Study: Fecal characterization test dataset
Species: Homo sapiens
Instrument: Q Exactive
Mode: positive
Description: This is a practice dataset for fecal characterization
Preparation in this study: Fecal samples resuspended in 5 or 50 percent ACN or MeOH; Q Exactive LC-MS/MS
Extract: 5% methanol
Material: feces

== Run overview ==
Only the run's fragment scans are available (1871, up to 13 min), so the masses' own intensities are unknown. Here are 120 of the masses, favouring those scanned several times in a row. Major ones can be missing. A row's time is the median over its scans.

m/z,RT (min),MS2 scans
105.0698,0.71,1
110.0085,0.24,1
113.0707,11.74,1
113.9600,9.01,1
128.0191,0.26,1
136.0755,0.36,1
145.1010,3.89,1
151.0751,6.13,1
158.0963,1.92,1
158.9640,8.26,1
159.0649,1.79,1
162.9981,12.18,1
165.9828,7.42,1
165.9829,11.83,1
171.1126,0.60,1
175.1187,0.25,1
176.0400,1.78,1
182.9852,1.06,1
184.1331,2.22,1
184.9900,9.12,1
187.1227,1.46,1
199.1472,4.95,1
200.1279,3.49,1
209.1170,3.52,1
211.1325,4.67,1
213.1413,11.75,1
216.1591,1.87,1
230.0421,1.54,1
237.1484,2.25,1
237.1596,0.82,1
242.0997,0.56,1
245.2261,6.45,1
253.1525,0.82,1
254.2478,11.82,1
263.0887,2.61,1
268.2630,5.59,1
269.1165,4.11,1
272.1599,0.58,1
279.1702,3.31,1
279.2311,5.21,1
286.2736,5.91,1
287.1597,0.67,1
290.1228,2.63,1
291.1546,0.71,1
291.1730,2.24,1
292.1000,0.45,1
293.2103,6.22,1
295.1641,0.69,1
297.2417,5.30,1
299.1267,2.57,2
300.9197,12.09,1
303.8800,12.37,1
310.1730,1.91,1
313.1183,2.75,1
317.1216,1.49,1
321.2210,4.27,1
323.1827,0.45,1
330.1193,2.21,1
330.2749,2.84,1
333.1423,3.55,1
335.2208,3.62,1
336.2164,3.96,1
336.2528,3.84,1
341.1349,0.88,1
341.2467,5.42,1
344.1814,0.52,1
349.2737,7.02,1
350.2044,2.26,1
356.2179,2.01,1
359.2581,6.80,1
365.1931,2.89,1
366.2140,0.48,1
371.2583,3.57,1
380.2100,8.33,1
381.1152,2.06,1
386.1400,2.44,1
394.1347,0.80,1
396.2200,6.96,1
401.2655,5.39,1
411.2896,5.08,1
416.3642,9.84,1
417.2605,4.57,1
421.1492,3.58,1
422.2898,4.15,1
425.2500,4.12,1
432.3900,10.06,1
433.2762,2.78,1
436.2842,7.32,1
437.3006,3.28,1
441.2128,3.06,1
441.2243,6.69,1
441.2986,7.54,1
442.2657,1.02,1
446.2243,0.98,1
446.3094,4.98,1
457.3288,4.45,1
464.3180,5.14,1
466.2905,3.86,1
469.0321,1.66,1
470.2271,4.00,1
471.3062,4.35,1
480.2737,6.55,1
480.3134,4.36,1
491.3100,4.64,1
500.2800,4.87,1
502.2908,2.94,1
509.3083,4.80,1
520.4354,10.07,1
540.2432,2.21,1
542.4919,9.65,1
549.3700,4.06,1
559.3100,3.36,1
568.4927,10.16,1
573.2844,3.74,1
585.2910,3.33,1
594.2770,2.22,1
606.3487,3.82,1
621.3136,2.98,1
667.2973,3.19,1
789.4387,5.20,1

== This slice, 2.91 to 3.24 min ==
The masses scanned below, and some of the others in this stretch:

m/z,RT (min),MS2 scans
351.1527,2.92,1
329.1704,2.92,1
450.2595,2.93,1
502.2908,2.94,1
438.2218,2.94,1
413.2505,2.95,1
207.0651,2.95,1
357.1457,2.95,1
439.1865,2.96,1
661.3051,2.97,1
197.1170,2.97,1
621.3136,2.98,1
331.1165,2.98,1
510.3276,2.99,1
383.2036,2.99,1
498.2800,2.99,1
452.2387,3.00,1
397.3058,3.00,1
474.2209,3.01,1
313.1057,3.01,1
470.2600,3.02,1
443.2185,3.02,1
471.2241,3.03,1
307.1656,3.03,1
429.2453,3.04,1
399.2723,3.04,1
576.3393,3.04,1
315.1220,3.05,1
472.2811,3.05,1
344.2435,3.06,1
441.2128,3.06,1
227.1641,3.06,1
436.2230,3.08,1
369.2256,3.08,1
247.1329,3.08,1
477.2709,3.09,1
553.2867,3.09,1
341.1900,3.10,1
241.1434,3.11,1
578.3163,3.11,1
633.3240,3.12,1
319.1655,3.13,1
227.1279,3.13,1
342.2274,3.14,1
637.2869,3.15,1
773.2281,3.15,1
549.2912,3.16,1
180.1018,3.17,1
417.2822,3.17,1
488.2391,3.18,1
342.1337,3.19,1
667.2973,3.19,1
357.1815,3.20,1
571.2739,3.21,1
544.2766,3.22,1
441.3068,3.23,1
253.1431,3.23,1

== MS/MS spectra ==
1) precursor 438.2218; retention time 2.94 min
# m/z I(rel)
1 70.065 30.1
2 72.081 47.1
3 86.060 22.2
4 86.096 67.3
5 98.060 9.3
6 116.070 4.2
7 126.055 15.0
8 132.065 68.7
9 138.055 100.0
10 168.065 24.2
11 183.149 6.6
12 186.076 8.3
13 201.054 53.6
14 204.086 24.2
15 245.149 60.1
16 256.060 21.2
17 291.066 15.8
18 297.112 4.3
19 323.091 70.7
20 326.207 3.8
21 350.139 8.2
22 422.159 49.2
By mass alone: 138.055 C7H8NO2+, 132.065 C5H10NO3+, 86.096 C5H12N+, 72.081 C4H10N+, 70.065 C4H8N+. Possible markers: 86.096 (leucine or isoleucine immonium), 70.065 (proline immonium).

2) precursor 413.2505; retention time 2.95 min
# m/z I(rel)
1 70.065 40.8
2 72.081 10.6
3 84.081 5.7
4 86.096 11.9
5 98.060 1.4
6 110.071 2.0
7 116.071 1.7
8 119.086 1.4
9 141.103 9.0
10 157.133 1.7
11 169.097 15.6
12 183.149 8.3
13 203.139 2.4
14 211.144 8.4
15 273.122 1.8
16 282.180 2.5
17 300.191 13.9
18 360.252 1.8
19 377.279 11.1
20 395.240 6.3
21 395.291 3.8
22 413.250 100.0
Precursor loses H2O to 395.240. By mass alone: 169.097 C8H13N2O2+, 141.103 C7H13N2O+, 86.096 C5H12N+, 72.081 C4H10N+, 70.065 C4H8N+. Possible markers: 86.096 (leucine or isoleucine immonium), 70.065 (proline immonium). Tentative formulas, best first: C18H33N6O5+ 0.13.

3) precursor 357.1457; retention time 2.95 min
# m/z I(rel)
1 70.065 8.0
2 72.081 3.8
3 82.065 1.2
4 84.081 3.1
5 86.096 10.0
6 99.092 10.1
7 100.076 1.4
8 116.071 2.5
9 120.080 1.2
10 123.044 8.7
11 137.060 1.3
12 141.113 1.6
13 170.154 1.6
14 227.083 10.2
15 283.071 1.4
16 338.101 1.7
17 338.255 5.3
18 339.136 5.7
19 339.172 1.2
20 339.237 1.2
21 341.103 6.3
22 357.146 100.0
Precursor loses H2O to 339.136. By mass alone: 123.044 C7H7O2+, 99.092 C5H11N2+, 86.096 C5H12N+, 72.081 C4H10N+, 70.065 C4H8N+. Possible markers: 86.096 (leucine or isoleucine immonium), 70.065 (proline immonium).

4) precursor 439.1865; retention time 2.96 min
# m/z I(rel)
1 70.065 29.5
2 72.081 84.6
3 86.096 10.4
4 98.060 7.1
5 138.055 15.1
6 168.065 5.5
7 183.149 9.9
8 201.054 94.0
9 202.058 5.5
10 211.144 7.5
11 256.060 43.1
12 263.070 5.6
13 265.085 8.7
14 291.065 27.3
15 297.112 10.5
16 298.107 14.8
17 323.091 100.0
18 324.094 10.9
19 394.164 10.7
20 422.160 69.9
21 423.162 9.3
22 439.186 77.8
Precursor loses NH3 to 422.160. Assigned product ions: 323.091 C19H15O5+, 201.054 C12H9O3+. Likely formula C24H26N2O6 ([M+H]+, ion C24H27N2O6+). Confidence 0.85.

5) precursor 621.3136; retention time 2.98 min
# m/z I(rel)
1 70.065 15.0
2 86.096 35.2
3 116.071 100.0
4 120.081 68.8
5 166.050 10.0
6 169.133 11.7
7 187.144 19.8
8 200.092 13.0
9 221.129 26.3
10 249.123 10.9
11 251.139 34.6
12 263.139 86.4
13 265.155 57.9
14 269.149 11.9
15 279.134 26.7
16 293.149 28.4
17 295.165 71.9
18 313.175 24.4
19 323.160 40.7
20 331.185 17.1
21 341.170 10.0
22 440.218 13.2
Peaks explained: 295.165 C15H23N2O4+, 263.139 C14H19N2O3+, 116.071 C5H10NO2+. Likely formula C30H44N4O10 ([M+H]+, ion C30H45N4O10+). Confidence 0.87.

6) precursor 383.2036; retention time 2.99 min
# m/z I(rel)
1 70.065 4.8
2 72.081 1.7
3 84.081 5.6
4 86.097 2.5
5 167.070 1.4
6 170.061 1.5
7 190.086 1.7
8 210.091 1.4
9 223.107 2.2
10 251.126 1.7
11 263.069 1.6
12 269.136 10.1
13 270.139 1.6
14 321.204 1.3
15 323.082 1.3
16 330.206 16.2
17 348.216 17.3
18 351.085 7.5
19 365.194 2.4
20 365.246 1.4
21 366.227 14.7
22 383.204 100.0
Precursor loses H2O to 365.194. By mass alone: 86.097 C5H12N+, 84.081 C5H10N+, 72.081 C4H10N+, 70.065 C4H8N+. Possible markers: 84.081 (lysine or pipecolate immonium), 70.065 (proline immonium).

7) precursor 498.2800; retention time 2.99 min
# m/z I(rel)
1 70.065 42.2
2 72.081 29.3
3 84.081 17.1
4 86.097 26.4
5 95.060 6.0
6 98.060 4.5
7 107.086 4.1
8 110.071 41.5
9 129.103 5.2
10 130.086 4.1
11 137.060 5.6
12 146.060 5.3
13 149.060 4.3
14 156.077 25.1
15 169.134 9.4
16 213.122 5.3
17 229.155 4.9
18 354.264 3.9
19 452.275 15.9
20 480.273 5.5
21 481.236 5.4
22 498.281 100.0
Precursor loses CH2O2 to 452.275. Tentative formulas, best first: C24H40N3O8+ 0.69. If right, neutral C24H39N3O8, [M+H]+. Under C24H40N3O8+: fragment formulas: 156.077 C6H10N3O2+, 110.071 C5H8N3+, 86.097 C5H12N+, 84.081 C5H10N+, 72.081 C4H10N+, 70.065 C4H8N+.

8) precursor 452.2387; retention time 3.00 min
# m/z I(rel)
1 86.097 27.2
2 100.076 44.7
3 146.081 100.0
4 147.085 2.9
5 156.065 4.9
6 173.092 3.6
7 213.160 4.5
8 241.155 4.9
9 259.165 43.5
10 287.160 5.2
Likely formula C22H33N3O7 ([M+H]+, ion C22H34N3O7+). Confidence 0.90. Class: Carboxylic acids and derivatives.

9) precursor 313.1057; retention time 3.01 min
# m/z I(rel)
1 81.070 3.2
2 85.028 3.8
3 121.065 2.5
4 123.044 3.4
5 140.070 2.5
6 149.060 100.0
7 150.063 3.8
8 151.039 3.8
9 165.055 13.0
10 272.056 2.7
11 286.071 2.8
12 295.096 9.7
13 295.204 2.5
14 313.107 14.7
Likely formula C18H16O5 ([M+H]+, ion C18H17O5+). Confidence 0.71.

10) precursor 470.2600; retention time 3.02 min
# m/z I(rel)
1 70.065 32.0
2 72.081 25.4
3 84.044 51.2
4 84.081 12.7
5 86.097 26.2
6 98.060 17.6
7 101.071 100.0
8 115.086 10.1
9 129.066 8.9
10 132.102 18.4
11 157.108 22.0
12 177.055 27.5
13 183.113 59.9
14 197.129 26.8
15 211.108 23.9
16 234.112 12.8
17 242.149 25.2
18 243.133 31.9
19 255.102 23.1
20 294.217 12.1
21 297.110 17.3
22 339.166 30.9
Best ion formula, uncertain: C21H36N5O7+. Confidence 0.56.

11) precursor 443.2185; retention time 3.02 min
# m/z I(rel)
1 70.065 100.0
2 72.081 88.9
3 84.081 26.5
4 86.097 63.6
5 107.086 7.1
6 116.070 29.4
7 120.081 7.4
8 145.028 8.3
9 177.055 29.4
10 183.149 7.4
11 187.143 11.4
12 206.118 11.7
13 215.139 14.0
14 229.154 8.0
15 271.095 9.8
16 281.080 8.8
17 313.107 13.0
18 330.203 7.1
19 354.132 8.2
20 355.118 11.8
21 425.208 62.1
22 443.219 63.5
Precursor loses H2O to 425.208. Composition C24H31N2O6+; not identified further. This scan alone may not settle the call. Confidence 0.93.

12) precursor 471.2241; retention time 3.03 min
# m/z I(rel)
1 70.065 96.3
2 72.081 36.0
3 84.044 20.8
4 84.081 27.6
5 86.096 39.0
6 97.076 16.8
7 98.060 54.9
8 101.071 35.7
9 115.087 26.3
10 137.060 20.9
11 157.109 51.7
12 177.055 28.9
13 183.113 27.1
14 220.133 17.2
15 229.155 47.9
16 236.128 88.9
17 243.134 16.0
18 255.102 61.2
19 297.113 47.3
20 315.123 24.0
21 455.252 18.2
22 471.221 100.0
By mass alone: 101.071 C4H9N2O+, 98.060 C5H8NO+, 86.096 C5H12N+, 72.081 C4H10N+, 70.065 C4H8N+. Possible markers: 86.096 (leucine or isoleucine immonium), 70.065 (proline immonium).

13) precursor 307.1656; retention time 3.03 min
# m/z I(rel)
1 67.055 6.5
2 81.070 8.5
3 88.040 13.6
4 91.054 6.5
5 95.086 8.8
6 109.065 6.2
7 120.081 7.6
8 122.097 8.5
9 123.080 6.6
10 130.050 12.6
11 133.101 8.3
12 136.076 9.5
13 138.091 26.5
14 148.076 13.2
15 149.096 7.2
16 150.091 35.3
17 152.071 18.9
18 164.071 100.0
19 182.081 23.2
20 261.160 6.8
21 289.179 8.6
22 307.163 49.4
Best ion formula, uncertain: C16H23N2O4+. This scan alone may not settle the call. Confidence 0.69.

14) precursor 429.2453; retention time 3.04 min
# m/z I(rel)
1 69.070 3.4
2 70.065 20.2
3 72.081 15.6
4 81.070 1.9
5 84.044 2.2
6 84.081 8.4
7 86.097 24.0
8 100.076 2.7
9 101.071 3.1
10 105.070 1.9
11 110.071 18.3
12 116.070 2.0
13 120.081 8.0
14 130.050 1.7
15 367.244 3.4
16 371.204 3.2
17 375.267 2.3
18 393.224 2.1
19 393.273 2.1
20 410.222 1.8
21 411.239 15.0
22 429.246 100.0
By mass alone: 110.071 C5H8N3+, 86.097 C5H12N+, 84.081 C5H10N+, 72.081 C4H10N+, 70.065 C4H8N+. Possible markers: 110.071 (histidine immonium), 86.097 (leucine or isoleucine immonium), 84.081 (lysine or pipecolate immonium). Tentative formulas, best first: C18H33N6O6+ 0.62. If right, neutral C18H32N6O6, [M+H]+.

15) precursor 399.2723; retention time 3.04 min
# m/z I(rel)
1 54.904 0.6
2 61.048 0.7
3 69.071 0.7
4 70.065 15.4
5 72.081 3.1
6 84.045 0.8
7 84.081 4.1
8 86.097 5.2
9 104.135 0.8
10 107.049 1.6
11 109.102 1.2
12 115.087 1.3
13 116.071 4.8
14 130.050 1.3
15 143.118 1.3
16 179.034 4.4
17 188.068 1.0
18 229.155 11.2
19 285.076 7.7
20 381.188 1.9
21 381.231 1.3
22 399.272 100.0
By mass alone: 116.071 C5H10NO2+, 86.097 C5H12N+, 84.081 C5H10N+, 72.081 C4H10N+, 70.065 C4H8N+. Possible markers: 86.097 (leucine or isoleucine immonium), 84.081 (lysine or pipecolate immonium), 70.065 (proline immonium).

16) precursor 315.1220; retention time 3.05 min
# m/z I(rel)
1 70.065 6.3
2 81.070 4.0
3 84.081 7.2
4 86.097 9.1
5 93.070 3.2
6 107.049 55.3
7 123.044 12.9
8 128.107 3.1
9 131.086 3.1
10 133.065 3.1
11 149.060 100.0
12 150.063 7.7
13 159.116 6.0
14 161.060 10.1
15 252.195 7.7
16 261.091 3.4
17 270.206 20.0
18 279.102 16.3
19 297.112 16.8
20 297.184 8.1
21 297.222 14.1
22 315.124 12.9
Precursor loses H2O to 297.112, 2 H2O to 279.102. Likely formula C18H18O5 ([M+H]+, ion C18H19O5+). Confidence 0.94. Class: Furanoid lignans.
Ranked candidates for C18H18O5 [M+H]+:
- 4-Hydroxyenterolactone, O=C1OCC(Cc2cccc(O)c2)C1Cc1ccc(O)c(O)c1 0.23
- 4'-Hydroxyenterolactone, O=C1OCC(Cc2ccc(O)c(O)c2)C1Cc1cccc(O)c1 0.20
- 5-Hydroxyenterolactone, O=C1OCC(Cc2cccc(O)c2)C1Cc1cc(O)cc(O)c1 0.06
- 2'-Hydroxyenterolactone, O=C1OCC(Cc2cccc(O)c2O)C1Cc1cccc(O)c1 0.05
- none of these 0.46

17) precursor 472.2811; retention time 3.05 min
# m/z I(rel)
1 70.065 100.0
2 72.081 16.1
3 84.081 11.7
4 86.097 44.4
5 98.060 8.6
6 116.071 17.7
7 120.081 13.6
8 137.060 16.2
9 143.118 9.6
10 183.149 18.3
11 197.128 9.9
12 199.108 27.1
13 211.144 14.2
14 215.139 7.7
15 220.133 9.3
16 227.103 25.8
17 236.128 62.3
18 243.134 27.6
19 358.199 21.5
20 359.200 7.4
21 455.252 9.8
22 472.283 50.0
Best ion formula, uncertain: C26H38N3O5+. This scan alone may not settle the call. Confidence 0.61.
Ranked candidates for C26H37N3O5 [M+H]+:
- COc1cc(CCC(=O)NCCCN(CCCCN)C(=O)CCc2ccc(O)cc2)ccc1O (in silico) 0.07
- COc1cc(CCC(=O)N(CCCCN)CCCNC(=O)CCc2ccc(O)cc2)ccc1O (in silico) 0.03
- none of these 0.90

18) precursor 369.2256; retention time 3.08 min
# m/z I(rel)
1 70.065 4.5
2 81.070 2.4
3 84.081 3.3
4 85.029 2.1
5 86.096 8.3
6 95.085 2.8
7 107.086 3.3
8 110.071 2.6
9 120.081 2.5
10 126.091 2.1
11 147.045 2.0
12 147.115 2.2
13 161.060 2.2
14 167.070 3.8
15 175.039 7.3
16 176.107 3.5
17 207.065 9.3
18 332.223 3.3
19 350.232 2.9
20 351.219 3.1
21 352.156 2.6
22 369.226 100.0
By mass alone: 107.086 C8H11+, 95.085 C7H11+, 86.096 C5H12N+, 84.081 C5H10N+, 70.065 C4H8N+. Possible markers: 86.096 (leucine or isoleucine immonium), 84.081 (lysine or pipecolate immonium), 70.065 (proline immonium).

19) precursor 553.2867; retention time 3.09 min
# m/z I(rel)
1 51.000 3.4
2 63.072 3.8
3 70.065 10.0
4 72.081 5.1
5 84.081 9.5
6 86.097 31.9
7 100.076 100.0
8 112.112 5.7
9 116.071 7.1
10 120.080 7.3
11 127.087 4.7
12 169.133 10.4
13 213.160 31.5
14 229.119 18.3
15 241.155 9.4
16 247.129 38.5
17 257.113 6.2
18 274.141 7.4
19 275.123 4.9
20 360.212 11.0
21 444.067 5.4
Fragments: 247.129 C10H19N2O5+, 100.076 C5H10NO+, 86.097 C5H12N+. Best ion formula, uncertain: C26H41N4O9+. Confidence 0.50.

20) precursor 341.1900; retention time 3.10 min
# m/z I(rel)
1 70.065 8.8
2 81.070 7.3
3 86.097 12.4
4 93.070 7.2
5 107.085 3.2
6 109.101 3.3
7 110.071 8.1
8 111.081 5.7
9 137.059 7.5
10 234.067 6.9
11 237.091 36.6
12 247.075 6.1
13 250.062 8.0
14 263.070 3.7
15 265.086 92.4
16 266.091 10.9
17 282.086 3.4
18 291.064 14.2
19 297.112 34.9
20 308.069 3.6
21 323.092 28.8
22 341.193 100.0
By mass alone: 110.071 C5H8N3+, 93.070 C7H9+, 86.097 C5H12N+, 81.070 C6H9+, 70.065 C4H8N+.

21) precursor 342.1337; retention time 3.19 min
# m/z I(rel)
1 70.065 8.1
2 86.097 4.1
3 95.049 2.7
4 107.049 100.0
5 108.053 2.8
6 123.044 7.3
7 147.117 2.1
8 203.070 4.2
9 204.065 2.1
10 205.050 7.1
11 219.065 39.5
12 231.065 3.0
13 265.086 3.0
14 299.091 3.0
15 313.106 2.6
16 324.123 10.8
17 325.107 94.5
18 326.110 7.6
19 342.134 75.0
Precursor loses NH3 to 325.107, H2O to 324.123. Likely formula C19H19NO5 ([M+H]+, ion C19H20NO5+). Confidence 0.85.
Ranked candidates for C19H19NO5 [M+H]+:
- O=C1CC(c2ccc(O)cc2)Oc2cc(O)c(C3CCCN3)c(O)c21 0.37
- O=C1c2c(cc(O)c(C3CCCN3)c2O)OCC1c1ccc(O)cc1 (in silico) 0.06
- none of these 0.57

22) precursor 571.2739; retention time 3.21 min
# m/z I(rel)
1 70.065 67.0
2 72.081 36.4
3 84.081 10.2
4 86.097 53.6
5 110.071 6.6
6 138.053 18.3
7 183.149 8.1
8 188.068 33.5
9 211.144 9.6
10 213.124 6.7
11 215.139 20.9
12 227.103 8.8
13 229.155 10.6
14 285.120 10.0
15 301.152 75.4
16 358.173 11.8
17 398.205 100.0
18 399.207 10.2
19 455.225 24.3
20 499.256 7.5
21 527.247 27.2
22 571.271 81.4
Best ion formula, uncertain: C27H40N4NaO8+. Another ion of the same compound would help confirm this. Confidence 0.64.

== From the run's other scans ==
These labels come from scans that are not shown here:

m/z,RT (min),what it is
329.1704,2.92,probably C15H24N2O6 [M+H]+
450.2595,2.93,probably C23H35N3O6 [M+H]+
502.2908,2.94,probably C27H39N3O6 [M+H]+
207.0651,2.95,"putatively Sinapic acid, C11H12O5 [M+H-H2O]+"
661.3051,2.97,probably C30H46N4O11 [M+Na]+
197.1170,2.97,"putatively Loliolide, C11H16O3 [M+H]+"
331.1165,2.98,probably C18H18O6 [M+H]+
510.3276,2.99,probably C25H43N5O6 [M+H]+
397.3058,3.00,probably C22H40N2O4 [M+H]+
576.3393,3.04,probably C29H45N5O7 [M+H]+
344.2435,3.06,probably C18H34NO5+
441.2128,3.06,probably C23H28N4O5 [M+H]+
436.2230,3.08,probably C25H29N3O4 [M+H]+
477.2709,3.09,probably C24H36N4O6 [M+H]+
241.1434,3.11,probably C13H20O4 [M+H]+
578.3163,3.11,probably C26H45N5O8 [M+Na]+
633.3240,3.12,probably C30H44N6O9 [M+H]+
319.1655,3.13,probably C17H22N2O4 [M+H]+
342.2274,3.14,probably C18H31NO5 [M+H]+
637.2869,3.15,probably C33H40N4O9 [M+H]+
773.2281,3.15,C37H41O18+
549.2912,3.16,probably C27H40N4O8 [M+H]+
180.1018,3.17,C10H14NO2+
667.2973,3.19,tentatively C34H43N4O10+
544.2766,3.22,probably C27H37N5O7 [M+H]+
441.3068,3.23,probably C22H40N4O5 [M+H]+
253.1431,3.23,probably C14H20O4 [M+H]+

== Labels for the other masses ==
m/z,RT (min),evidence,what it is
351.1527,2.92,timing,probably [M+Na]+ of the molecule that gives 329.1704 (C15H24N2O6)
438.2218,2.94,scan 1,no label
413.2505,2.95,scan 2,no label
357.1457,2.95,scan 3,no label
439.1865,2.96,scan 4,probably C24H26N2O6 [M+H]+
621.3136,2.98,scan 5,probably C30H44N4O10 [M+H]+
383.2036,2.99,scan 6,no label
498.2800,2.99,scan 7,no label
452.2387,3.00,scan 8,probably C22H33N3O7 [M+H]+
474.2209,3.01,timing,probably [M+Na]+ of the molecule that gives 452.2387 (C22H33N3O7)
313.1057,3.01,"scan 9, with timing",probably [M+H-H2O]+ of the molecule that gives 331.1165 (C18H18O6)
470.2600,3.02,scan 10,tentatively C21H36N5O7+
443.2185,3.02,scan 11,probably C24H31N2O6+
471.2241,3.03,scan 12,no label
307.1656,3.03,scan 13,tentatively C16H23N2O4+
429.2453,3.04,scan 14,no label
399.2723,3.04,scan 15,no label
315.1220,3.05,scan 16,probably C18H18O5 [M+H]+
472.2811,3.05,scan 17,tentatively C26H38N3O5+
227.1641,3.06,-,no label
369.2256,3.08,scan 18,no label
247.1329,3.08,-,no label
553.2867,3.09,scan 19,tentatively C26H41N4O9+
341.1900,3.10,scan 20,no label
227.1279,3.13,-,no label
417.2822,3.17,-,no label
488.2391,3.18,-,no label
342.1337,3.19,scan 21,probably C19H19NO5 [M+H]+
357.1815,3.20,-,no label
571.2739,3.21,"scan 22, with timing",probably [M+Na]+ of the molecule that gives 549.2912 (C27H40N4O8)

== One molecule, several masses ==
- At 2.92 min, 2 masses probably come from one molecule, C15H24N2O6: 329.1704 [M+H]+ and 351.1527 [M+Na]+.
- At 2.98 min, 2 masses probably come from one molecule, C18H18O6: 331.1165 [M+H]+ and 313.1057 [M+H-H2O]+.
- At 3.00 min, 2 masses probably come from one molecule, C22H33N3O7: 452.2387 [M+H]+ and 474.2209 [M+Na]+.
- At 3.16 min, 2 masses probably come from one molecule, C27H40N4O8: 549.2912 [M+H]+ and 571.2739 [M+Na]+.